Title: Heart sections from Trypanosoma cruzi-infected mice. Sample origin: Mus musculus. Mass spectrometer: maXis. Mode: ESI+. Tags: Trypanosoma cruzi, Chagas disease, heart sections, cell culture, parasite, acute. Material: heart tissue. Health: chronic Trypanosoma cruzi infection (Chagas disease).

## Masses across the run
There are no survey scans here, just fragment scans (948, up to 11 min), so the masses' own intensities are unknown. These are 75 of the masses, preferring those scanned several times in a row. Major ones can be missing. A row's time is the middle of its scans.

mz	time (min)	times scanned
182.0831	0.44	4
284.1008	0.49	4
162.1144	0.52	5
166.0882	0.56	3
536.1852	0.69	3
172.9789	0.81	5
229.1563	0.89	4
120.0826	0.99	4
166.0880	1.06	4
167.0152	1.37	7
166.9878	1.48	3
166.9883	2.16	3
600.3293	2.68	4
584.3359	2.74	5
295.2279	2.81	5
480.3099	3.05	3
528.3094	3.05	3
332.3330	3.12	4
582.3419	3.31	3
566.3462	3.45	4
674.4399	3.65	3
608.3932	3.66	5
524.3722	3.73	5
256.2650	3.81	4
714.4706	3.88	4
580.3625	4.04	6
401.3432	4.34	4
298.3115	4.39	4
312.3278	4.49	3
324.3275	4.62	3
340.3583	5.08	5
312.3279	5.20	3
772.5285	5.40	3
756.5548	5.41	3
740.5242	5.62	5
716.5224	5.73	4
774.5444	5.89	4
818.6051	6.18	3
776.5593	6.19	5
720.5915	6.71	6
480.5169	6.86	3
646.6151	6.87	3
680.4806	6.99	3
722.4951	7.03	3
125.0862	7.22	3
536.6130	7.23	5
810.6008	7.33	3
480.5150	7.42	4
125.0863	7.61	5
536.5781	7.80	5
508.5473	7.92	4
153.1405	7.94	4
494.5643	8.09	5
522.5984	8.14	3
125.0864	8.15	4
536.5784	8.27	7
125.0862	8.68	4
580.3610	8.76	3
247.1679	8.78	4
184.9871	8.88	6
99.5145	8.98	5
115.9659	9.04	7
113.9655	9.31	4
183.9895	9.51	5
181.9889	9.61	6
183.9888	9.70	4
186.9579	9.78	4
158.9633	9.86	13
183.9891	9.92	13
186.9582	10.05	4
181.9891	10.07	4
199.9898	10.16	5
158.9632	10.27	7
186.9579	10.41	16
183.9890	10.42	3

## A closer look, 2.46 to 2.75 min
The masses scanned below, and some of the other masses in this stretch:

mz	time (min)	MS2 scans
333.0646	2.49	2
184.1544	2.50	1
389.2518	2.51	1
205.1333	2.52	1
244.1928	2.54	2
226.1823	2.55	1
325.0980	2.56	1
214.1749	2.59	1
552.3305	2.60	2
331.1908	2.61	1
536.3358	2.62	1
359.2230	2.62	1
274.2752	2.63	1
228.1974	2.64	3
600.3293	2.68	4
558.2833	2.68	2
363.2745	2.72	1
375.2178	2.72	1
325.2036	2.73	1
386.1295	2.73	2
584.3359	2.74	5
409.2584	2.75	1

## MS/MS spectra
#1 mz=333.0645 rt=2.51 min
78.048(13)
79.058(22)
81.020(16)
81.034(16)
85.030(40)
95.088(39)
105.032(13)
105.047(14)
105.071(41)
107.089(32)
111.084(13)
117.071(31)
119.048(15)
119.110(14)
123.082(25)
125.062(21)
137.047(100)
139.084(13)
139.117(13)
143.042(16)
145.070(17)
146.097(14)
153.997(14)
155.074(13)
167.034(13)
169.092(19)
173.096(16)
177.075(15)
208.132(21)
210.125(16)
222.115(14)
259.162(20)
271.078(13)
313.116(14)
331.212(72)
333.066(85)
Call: By mass alone: 146.097 C10H12N+.

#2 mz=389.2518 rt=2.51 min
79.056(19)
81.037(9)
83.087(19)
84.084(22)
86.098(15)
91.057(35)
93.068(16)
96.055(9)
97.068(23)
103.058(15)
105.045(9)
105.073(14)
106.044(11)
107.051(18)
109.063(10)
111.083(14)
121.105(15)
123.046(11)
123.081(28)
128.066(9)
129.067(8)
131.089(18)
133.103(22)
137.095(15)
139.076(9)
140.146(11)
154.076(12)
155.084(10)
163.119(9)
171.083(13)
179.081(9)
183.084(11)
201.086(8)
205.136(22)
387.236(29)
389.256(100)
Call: By mass alone: 123.081 C8H11O+, 83.087 C6H11+.

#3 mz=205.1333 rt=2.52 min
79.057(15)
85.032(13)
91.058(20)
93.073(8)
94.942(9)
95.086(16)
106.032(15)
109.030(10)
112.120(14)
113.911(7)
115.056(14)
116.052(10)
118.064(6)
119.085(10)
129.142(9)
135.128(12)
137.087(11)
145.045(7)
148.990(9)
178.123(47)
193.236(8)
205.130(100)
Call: Mass differences fit HCN to 178.123. By mass alone: 119.085 C9H11+, 95.086 C7H11+.

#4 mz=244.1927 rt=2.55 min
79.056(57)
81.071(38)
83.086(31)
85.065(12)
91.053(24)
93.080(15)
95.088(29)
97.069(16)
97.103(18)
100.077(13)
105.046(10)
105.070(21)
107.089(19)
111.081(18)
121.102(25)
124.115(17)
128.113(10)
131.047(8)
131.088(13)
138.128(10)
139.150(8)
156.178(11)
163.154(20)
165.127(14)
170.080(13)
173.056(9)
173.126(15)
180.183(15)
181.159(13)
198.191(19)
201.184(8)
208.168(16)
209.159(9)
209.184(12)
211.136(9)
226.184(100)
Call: By mass alone: 138.128 C9H16N+, 111.081 C7H11O+, 85.065 C5H9O+, 83.086 C6H11+, 81.071 C6H9+.

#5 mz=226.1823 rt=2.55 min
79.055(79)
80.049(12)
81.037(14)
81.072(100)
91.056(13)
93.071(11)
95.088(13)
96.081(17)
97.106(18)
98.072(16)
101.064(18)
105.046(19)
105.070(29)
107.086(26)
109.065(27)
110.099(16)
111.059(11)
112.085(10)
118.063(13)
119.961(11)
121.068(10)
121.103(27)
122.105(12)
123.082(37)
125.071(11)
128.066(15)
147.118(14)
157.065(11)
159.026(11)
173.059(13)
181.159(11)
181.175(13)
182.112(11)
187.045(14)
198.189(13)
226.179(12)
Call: Mass differences fit CO to 198.189. By mass alone: 123.082 C8H11O+, 109.065 C7H9O+, 79.055 C6H7+.

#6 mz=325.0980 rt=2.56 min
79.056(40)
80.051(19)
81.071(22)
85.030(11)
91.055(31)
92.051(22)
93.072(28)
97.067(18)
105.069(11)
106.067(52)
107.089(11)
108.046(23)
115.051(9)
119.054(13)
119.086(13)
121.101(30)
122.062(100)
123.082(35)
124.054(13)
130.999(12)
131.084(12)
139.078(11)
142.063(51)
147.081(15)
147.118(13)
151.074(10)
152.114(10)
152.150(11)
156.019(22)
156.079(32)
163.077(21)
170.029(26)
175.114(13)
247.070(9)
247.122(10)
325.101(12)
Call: Tentative composition C13H17N4O4S+. A better scan would help confirm this.

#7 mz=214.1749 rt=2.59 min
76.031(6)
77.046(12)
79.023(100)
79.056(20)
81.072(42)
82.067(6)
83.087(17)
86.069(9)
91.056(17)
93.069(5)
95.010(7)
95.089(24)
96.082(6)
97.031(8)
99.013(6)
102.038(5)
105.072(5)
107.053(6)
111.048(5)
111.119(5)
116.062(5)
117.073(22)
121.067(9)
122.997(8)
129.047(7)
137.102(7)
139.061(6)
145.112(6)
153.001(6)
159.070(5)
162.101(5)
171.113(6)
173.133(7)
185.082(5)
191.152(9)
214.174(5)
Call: Unassigned.

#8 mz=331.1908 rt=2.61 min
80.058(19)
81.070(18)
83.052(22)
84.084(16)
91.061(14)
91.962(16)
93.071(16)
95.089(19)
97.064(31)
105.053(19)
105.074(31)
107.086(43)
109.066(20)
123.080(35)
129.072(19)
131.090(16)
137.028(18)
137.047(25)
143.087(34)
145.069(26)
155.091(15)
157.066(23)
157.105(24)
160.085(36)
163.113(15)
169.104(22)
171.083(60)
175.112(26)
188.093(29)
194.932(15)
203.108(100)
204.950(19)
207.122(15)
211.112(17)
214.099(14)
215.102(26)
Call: By mass alone: 163.113 C11H15O+, 107.086 C8H11+, 81.070 C6H9+.

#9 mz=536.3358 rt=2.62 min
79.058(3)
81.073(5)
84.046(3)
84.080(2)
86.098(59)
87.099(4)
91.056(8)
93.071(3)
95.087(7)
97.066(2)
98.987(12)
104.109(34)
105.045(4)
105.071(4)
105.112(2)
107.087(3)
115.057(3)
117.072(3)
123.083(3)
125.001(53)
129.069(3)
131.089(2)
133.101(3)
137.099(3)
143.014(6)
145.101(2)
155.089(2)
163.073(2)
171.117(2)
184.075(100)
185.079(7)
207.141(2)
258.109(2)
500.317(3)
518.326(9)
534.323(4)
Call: The ion is C26H51NO8P+. This ion alone may not settle the call.

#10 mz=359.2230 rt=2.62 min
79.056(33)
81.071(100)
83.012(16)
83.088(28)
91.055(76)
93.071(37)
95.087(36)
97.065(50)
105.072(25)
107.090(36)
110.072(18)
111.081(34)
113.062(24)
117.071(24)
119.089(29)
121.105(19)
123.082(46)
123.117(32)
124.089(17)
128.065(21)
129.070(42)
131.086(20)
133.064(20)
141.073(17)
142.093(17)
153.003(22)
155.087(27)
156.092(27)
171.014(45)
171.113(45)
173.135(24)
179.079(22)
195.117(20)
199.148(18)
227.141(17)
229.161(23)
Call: The ion is C22H31O4+.

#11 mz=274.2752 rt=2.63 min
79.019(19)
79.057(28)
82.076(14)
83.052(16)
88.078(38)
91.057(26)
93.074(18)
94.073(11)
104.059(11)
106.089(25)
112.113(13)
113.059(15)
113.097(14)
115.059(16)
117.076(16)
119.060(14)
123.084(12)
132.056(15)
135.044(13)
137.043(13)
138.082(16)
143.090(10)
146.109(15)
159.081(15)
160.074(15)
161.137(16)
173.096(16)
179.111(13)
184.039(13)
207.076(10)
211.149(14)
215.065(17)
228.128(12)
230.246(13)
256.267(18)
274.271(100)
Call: Not annotated.

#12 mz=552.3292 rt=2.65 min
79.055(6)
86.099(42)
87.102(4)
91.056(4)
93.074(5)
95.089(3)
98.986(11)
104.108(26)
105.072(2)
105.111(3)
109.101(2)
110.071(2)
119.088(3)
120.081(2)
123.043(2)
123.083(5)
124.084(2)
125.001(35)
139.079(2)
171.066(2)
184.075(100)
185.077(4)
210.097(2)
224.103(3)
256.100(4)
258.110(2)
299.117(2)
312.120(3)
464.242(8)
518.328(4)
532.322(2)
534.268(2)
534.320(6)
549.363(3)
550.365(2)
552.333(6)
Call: Tentative composition C26H51NO9P+. A better scan would help confirm this.
Peaks: 552.333: C26H51NO9P+ precursor; 534.320: C26H49NO8P+ loss of H2O; 464.242: C21H39NO8P+ loss of C5H12O; 184.075: C12H10NO+; 79.055: C6H7+

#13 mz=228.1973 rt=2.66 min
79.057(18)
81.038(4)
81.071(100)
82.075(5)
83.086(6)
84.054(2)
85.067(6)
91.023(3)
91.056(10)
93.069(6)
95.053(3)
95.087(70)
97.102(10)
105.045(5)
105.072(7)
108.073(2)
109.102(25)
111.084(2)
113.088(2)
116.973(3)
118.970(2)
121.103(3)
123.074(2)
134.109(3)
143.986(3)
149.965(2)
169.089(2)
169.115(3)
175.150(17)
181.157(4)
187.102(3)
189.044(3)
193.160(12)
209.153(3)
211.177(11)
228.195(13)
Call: The ion is C13H26NO2+. A better scan would help confirm this. Much of the strong signal is not assigned to this ion.

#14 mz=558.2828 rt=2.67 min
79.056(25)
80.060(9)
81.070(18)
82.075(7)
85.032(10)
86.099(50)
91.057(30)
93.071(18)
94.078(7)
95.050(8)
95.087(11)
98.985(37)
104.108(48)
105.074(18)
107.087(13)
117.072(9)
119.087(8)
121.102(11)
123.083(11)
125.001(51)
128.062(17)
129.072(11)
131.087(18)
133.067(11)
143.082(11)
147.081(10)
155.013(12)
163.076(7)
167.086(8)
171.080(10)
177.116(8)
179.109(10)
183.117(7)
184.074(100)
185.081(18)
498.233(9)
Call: By mass alone: 121.102 C9H13+, 104.108 C5H14NO+, 95.050 C6H7O+, 93.071 C7H9+, 81.070 C6H9+. Possible markers: 104.108 (choline).

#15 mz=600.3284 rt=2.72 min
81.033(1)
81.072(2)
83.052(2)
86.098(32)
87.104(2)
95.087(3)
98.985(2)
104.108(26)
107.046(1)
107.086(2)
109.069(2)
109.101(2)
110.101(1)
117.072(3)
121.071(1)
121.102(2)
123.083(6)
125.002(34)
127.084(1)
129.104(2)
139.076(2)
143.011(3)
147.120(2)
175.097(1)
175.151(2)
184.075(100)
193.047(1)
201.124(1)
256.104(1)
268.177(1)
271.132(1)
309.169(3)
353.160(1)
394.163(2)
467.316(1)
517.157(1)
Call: Ion C30H51NO9P+, likely [M+H]+ of C30H50NO9P; structure open. Class: Glycerophospholipids.
Peaks: 184.075: C12H10NO+

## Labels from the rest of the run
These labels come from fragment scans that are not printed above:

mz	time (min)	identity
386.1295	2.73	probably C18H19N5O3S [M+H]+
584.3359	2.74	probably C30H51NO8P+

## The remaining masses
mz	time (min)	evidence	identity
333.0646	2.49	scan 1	not assigned
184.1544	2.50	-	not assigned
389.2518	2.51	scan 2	not assigned
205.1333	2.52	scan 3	not assigned
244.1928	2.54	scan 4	not assigned
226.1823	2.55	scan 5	not assigned
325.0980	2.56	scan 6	tentatively C13H17N4O4S+
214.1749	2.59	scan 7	not assigned
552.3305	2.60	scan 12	tentatively C26H51NO9P+
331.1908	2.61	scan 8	not assigned
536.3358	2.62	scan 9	probably C26H51NO8P+
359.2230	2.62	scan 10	probably C22H31O4+
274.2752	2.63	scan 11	not assigned
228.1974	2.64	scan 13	probably C13H26NO2+ (the spectrum may be mixed)
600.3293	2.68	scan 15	probably C30H50NO9P [M+H]+
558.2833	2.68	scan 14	not assigned
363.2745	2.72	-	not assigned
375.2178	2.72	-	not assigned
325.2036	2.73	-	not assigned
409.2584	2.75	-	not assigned